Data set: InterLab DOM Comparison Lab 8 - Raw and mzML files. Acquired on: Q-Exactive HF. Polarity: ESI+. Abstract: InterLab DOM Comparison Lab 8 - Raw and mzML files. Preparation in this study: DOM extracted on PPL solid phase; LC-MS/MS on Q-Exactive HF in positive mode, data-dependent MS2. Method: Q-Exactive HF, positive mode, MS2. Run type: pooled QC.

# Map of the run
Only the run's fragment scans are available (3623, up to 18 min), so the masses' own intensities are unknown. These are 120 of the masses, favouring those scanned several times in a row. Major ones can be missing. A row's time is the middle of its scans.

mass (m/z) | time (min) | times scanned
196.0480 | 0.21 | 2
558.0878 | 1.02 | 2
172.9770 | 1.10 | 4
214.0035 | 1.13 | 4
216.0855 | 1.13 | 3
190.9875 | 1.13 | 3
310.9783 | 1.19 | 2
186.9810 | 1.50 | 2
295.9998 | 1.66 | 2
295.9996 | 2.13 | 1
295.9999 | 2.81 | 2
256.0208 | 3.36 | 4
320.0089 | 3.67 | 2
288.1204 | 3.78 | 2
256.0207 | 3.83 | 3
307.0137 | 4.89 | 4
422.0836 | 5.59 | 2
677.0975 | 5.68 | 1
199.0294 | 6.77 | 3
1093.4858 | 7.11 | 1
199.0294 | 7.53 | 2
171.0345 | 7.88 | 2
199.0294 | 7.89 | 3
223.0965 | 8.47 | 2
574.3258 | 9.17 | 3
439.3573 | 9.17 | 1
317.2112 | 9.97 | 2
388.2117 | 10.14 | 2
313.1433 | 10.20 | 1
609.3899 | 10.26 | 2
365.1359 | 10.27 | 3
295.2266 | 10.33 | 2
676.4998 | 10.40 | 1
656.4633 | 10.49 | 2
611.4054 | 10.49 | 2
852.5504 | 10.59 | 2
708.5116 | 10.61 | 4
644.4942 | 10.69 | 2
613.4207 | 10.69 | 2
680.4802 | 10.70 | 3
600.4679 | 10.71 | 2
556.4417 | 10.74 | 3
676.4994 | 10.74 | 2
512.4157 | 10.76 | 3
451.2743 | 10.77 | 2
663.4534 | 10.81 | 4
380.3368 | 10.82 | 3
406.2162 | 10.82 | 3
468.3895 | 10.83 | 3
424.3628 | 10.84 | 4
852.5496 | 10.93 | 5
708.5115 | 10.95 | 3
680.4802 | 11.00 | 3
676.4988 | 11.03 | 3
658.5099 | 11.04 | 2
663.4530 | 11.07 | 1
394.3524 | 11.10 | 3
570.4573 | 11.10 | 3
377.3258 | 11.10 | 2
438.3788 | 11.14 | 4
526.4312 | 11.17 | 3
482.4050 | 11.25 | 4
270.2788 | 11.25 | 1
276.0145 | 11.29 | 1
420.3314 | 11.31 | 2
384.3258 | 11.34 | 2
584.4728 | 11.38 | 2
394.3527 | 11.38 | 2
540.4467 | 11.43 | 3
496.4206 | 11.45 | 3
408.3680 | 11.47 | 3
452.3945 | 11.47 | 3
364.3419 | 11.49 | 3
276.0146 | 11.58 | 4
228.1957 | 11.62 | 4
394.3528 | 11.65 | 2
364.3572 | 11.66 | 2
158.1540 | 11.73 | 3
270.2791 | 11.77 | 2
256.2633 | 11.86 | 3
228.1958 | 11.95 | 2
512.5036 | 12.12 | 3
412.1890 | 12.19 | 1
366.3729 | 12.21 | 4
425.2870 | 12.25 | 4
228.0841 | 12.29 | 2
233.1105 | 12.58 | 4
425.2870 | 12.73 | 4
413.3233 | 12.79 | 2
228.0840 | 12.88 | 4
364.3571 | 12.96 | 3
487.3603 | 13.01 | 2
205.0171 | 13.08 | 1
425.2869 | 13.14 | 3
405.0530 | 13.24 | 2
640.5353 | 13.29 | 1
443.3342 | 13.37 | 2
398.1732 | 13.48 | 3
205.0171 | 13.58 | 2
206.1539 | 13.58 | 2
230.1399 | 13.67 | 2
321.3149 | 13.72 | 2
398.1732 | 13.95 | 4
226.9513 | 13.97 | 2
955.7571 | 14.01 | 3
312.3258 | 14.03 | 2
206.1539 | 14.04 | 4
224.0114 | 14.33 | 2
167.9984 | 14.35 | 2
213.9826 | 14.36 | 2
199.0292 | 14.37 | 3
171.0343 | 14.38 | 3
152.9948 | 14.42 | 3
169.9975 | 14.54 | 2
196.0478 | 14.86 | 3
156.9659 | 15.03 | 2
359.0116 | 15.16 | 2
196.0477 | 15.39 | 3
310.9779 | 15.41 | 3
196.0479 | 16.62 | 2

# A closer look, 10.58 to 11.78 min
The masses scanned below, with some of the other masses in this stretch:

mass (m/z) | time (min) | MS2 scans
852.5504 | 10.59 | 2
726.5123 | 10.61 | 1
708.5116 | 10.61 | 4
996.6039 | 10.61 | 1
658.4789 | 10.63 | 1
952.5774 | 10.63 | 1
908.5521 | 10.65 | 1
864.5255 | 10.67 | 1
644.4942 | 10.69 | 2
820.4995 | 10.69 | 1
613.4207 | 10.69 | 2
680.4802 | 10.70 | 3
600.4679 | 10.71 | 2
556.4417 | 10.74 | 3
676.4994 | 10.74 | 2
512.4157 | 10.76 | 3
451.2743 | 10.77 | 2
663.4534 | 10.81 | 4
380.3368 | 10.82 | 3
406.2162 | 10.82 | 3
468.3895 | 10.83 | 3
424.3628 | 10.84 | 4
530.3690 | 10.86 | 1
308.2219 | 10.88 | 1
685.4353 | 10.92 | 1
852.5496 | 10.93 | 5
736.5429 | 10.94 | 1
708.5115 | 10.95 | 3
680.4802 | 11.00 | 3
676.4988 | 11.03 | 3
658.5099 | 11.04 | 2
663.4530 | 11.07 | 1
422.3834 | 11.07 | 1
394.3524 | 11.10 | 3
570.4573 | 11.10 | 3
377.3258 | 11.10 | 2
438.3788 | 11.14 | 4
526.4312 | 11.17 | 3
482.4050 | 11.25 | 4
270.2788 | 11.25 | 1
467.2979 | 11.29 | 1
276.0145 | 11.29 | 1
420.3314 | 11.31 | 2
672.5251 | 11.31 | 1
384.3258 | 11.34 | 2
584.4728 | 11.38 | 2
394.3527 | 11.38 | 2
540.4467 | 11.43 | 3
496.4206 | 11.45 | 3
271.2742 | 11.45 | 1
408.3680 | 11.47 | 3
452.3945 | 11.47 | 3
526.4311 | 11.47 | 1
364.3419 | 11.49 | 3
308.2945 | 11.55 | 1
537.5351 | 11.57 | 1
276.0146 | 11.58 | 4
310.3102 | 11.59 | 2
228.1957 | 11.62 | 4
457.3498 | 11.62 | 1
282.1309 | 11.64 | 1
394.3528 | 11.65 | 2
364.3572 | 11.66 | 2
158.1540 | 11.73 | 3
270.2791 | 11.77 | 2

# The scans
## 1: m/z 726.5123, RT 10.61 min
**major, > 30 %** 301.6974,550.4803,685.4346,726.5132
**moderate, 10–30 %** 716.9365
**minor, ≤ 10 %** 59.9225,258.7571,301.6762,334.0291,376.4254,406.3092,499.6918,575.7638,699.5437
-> Neutral losses: C6H8O6 to 550.4803. Composition C38H73NNaO10+; not identified further. Another ion of the same compound would help confirm this.

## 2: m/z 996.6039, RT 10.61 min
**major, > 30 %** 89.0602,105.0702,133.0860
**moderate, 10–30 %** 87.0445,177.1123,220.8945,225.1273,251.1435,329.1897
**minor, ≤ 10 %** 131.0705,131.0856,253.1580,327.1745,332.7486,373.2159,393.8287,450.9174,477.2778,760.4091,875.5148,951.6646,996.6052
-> No annotation.

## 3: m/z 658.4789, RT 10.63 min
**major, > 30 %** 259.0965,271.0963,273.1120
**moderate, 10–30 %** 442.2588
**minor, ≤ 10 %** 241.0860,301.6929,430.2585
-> Formula candidates: C38H64N3O6+, score 0.26.

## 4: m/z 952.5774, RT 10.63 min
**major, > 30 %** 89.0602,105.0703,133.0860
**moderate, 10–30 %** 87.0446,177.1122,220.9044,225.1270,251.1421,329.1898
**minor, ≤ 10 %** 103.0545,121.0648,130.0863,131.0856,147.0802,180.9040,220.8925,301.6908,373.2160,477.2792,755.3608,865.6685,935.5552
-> Unassigned.

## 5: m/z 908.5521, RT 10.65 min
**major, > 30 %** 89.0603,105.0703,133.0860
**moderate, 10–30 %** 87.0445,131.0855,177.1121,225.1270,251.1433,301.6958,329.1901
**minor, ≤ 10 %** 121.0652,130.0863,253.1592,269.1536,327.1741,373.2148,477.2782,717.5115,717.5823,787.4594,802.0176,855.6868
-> Not annotated.

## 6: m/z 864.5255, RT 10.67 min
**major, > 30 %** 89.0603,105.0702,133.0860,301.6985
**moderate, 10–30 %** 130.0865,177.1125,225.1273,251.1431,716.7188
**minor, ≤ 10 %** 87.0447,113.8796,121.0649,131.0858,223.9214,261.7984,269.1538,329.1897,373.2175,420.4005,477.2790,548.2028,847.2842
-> No confident match or formula.

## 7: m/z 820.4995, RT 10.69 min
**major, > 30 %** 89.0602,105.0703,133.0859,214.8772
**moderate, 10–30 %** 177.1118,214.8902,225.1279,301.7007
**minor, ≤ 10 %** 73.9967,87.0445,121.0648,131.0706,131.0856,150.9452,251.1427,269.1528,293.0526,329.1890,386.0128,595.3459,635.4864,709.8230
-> Not annotated.

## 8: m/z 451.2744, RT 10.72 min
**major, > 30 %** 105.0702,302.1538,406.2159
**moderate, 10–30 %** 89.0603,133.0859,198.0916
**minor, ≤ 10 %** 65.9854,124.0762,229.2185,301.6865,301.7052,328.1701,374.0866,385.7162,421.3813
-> Unknown.

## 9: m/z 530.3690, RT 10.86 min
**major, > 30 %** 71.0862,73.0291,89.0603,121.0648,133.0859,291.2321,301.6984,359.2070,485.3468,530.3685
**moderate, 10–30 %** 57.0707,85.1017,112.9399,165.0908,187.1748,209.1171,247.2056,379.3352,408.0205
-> [M+NH4]+ of C28H48O8; a weak lead is CCCCCCCCc1ccc(OCCOCCOCCOCCOCCOCCOCC=O)cc1 or something close to it. Confidence 0.50.

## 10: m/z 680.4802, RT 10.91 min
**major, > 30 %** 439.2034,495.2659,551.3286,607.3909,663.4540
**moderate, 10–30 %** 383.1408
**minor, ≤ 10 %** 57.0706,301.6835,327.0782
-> [M+NH4]+ of C42H63O4P, probably Tris(2,4-di-tert-butylphenyl)phosphate, CC(C)(C)c1ccc(OP(=O)(Oc2ccc(C(C)(C)C)cc2C(C)(C)C)Oc2ccc(C(C)(C)C)cc2C(C)(C)C)c(C(C)(C)C)c1. Confidence 0.84.
Candidates for C42H63O4P [M+NH4]+, with the chance of each:
- Tris(2,4-di-tert-butylphenyl)phosphate, CC(C)(C)c1ccc(OP(=O)(Oc2ccc(C(C)(C)C)cc2C(C)(C)C)Oc2ccc(C(C)(C)C)cc2C(C)(C)C)c(C(C)(C)C)c1, p=84%
- something else, p=16%

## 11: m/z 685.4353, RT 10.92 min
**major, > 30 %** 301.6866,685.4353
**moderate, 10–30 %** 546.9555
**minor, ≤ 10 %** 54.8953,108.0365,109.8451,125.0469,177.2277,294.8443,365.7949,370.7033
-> Composition C42H63NaO4P+; not identified further. Another ion of the same compound would help confirm this.

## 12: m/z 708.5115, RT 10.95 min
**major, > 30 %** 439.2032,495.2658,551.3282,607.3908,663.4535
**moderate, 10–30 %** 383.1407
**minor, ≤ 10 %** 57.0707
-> Formula candidates: C44H71NO4P+, score 0.23.

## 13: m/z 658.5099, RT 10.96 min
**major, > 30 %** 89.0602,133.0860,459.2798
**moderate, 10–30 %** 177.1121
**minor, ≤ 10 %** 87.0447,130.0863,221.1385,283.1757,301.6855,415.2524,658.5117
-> C33H72NO11+; most likely C33H68O11 as [M+NH4]+. No structure assigned. Confidence 0.77.
Candidates for C33H68O11 [M+NH4]+, with the chance of each:
- C13-Alcohol-10-ethoxylate, CCCCCCCCCCCCCOCCOCCOCCOCCOCCOCCOCCOCCOCCOCCO, p=23%
- CCCCCCCCCCCC(C)OCCOCCOCCOCCOCCOCCOCCOCCOCCOCCO, p=20%
- CC(C)CCCCCCCCCCOCCOCCOCCOCCOCCOCCOCCOCCOCCOCCO, p=5%
- something else, p=52%

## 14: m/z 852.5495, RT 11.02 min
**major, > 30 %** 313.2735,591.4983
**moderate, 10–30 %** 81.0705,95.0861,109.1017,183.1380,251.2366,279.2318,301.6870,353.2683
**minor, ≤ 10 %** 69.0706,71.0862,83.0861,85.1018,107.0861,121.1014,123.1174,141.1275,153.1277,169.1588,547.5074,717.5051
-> No confident match or formula.

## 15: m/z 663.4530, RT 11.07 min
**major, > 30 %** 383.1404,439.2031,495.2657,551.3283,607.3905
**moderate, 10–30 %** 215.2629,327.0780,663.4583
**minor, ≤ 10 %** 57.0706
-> Comes out with scan 10, and together they fit one molecule, C42H63O4P, as [M+NH4]+ there and [M+H]+ here. Level 2: Tris(2,4-di-tert-butylphenyl)phosphate | C42H63O4P | [M+H]+ | CC(C)(C)c1ccc(OP(=O)(Oc2ccc(C(C)(C)C)cc2C(C)(C)C)Oc2ccc(C(C)(C)C)cc2C(C)(C)C)c(C(C)(C)C)c1

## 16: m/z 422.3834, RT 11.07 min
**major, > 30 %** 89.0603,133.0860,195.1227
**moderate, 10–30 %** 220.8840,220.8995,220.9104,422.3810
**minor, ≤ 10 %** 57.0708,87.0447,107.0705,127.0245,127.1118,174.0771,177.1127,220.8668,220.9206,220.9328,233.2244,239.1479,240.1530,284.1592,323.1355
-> C23H52NO5+; most likely C23H48O5 as [M+NH4]+. No structure assigned. Confidence 0.88.
Candidates for C23H48O5 [M+NH4]+, with the chance of each:
- 2-[2-[2-(2-pentadecoxyethoxy)ethoxy]ethoxy]ethanol, CCCCCCCCCCCCCCCOCCOCCOCCOCCO, p=48%
- something else, p=52%

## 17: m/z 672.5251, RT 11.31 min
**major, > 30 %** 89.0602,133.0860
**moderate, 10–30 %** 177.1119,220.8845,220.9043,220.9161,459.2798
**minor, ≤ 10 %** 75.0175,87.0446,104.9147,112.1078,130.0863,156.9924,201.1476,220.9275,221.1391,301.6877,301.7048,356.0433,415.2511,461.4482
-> C34H74NO11+; most likely C34H70O11 as [M+NH4]+. No structure assigned. Confidence 0.89.
Candidates for C34H70O11 [M+NH4]+, with the chance of each:
- CCCCCCCCCCCCCCOCCOCCOCCOCCOCCOCCOCCOCCOCCOCCO, p=28%
- CCCCCCCCCCCCC(C)OCCOCCOCCOCCOCCOCCOCCOCCOCCOCCO (in silico), p=5%
- something else, p=67%

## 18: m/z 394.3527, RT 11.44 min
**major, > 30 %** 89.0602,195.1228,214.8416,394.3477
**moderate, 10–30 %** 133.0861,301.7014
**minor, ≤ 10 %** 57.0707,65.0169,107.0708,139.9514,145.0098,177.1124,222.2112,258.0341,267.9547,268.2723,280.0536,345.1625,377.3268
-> C21H48NO5+; most likely C21H44O5 as [M+NH4]+. No structure assigned. This scan alone may not settle the call. Confidence 0.91.
Candidates for C21H44O5 [M+NH4]+, with the chance of each:
- 2-[2-[2-(2-tridecoxyethoxy)ethoxy]ethoxy]ethanol, CCCCCCCCCCCCCOCCOCCOCCOCCO, p=12%
- 2-[2-[2-(2-tridecan-7-yloxyethoxy)ethoxy]ethoxy]ethanol, CCCCCCC(CCCCCC)OCCOCCOCCOCCO, p=6%
- CCCCCCCCCCCC(C)OCCOCCOCCOCCO (in silico), p=4%
- something else, p=78%

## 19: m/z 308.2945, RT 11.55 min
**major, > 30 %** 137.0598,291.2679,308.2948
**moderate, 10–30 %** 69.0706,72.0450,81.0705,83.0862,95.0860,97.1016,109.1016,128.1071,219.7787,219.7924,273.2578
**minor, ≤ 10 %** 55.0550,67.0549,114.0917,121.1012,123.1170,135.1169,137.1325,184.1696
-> Neutral losses: NH3 to 291.2679, H2O + NH3 to 273.2578. Best ion formula, uncertain: C20H38NO+.

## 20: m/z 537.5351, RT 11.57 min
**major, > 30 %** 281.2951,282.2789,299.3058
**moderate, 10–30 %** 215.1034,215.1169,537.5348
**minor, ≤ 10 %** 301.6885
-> Best ion formula, uncertain: C34H69N2O2+. The call may need more than this one scan. Confidence 0.76.
Candidates for C34H68N2O2 [M+H]+, with the chance of each:
- N-[2-(hexadecanoylamino)ethyl]hexadecanamide, CCCCCCCCCCCCCCCC(=O)NCCNC(=O)CCCCCCCCCCCCCCC, p=48%
- something else, p=52%

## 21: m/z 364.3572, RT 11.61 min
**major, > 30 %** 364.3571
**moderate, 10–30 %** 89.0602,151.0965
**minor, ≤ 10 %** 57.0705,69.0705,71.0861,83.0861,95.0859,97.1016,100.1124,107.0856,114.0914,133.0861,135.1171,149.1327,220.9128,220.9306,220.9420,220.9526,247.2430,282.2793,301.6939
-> Best ion formula, uncertain: C24H46NO+. The call may need more than this one scan.

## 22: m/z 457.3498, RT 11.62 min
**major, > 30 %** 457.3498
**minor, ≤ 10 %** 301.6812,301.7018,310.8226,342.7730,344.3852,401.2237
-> Composition C24H50NaO6+; not identified further. Another ion of the same compound would help confirm this.

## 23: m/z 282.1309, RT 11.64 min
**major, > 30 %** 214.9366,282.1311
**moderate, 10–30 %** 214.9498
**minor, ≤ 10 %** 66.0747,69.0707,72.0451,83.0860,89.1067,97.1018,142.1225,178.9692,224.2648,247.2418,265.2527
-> Unknown.

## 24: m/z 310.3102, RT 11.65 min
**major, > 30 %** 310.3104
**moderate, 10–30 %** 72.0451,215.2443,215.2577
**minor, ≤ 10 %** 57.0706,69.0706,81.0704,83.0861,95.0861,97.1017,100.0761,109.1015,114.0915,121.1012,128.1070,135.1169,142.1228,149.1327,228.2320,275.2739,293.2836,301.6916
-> Neutral losses: NH3 to 293.2836, H2O + NH3 to 275.2739. Composition C20H40NO+; not identified further. Confidence 1.00.

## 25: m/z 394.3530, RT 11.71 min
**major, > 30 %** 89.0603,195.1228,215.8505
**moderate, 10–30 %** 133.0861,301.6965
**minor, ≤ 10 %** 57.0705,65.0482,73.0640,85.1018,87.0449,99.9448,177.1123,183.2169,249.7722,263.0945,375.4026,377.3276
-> Not annotated.

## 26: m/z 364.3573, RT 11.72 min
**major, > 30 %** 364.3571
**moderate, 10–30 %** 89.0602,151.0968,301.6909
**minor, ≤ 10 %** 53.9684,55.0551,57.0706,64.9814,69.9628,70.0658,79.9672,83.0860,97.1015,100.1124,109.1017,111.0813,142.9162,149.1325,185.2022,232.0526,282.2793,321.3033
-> Best ion formula, uncertain: C24H46NO+. The call may need more than this one scan.

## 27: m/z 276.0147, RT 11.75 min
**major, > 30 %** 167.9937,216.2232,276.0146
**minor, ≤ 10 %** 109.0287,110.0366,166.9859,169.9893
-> Best ion formula, uncertain: C13H10NO2S2+. Confidence 0.58.
Candidates for C13H9NO2S2 [M+H]+, with the chance of each:
- 2-(1,3-benzothiazol-2-ylsulfanyl)benzene-1,4-diol, Oc1ccc(O)c(Sc2nc3ccccc3s2)c1, p=25%
- something else, p=75%

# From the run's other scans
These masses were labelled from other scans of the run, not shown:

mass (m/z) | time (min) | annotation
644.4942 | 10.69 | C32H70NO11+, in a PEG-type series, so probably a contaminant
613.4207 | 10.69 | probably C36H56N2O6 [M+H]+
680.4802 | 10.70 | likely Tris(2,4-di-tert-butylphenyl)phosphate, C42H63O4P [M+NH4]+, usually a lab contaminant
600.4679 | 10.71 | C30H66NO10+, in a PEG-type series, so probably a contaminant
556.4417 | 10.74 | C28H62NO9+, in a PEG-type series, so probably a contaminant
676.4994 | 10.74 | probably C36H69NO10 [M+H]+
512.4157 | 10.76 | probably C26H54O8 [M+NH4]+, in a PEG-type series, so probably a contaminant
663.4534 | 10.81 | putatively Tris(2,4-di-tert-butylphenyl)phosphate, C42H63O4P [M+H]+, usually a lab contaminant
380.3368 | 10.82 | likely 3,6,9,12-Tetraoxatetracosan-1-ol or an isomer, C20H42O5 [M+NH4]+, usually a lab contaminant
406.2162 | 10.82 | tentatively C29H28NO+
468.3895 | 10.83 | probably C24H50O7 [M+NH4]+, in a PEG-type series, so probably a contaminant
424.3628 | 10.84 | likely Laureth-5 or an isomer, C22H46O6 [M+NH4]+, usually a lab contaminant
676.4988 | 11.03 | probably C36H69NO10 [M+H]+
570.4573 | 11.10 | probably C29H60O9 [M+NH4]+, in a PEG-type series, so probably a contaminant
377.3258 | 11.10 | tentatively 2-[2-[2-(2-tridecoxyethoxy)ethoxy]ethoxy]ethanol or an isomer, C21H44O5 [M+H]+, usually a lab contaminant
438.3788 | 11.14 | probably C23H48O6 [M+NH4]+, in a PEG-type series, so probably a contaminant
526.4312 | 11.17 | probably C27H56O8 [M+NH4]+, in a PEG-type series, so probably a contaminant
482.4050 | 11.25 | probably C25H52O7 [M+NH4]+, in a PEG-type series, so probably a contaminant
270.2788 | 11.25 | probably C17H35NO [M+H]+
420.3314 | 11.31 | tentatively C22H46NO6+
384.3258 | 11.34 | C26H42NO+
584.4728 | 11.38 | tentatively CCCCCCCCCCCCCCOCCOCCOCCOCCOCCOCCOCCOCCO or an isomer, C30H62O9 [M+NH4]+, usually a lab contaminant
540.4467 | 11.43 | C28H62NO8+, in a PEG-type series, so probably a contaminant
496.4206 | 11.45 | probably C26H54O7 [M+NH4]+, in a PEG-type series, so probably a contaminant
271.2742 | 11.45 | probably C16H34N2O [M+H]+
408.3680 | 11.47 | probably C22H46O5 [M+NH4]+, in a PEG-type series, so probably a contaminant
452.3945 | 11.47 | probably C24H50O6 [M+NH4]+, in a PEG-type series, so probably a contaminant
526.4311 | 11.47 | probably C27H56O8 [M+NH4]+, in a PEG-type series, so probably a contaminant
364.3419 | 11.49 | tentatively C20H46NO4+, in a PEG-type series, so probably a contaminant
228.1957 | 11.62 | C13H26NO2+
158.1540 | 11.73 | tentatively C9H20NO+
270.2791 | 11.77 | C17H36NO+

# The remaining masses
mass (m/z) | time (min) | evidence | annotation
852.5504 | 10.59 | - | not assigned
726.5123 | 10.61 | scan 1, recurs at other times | probably C38H73NNaO10+ (perhaps background, or a peak's tail)
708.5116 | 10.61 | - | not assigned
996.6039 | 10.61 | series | probably an ethoxylated polymer, one of a series 44.026 Da apart in neutral mass
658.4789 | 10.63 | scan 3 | not assigned
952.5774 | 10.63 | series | probably an ethoxylated polymer, one of a series 44.026 Da apart in neutral mass
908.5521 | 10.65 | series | probably an ethoxylated polymer, one of a series 44.026 Da apart in neutral mass
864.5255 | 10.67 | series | probably an ethoxylated polymer, one of a series 44.026 Da apart in neutral mass
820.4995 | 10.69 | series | probably an ethoxylated polymer, one of a series 44.026 Da apart in neutral mass
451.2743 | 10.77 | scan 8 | not assigned
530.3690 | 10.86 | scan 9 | tentatively CCCCCCCCc1ccc(OCCOCCOCCOCCOCCOCCOCC=O)cc1 or an isomer, C28H48O8 [M+NH4]+, usually a lab contaminant
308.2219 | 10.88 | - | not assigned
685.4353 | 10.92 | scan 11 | probably C42H63NaO4P+
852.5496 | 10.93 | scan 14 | not assigned
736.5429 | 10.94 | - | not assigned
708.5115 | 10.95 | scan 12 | not assigned
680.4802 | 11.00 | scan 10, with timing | probably [M+NH4]+ of the molecule that gives 663.4530 (putatively Tris(2,4-di-tert-butylphenyl)phosphate), usually a lab contaminant
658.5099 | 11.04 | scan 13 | probably C33H68O11 [M+NH4]+
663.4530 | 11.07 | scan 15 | putatively Tris(2,4-di-tert-butylphenyl)phosphate, C42H63O4P [M+H]+, usually a lab contaminant
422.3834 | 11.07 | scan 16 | probably C23H48O5 [M+NH4]+
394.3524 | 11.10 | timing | probably [M+NH4]+ of the molecule that gives 377.3258 (C21H44O5), usually a lab contaminant
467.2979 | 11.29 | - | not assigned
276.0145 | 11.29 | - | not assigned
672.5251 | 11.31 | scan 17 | probably C34H70O11 [M+NH4]+, in a PEG-type series, so probably a contaminant
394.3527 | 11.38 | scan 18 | probably C21H44O5 [M+NH4]+, in a PEG-type series, so probably a contaminant
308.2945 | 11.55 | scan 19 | tentatively C20H38NO+
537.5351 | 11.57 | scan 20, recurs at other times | tentatively C34H69N2O2+ (perhaps background, or a peak's tail)
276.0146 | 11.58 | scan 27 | tentatively C13H10NO2S2+
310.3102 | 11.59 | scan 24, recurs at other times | C20H40NO+ (perhaps background, or a peak's tail)
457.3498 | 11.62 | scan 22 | probably C24H50NaO6+
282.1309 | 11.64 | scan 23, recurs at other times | not assigned (perhaps background, or a peak's tail)
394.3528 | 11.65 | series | probably an ethoxylated polymer, one of a series 44.026 Da apart in neutral mass
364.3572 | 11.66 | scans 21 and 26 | tentatively C24H46NO+

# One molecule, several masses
- At 11.07 min, 2 masses probably come from one molecule, putatively Tris(2,4-di-tert-butylphenyl)phosphate (C42H63O4P), usually a lab contaminant: 663.4530 [M+H]+ and 680.4802 [M+NH4]+.
- At 11.10 min, 2 masses probably come from one molecule, tentatively 2-[2-[2-(2-tridecoxyethoxy)ethoxy]ethoxy]ethanol or an isomer (C21H44O5), usually a lab contaminant: 377.3258 [M+H]+ and 394.3524 [M+NH4]+.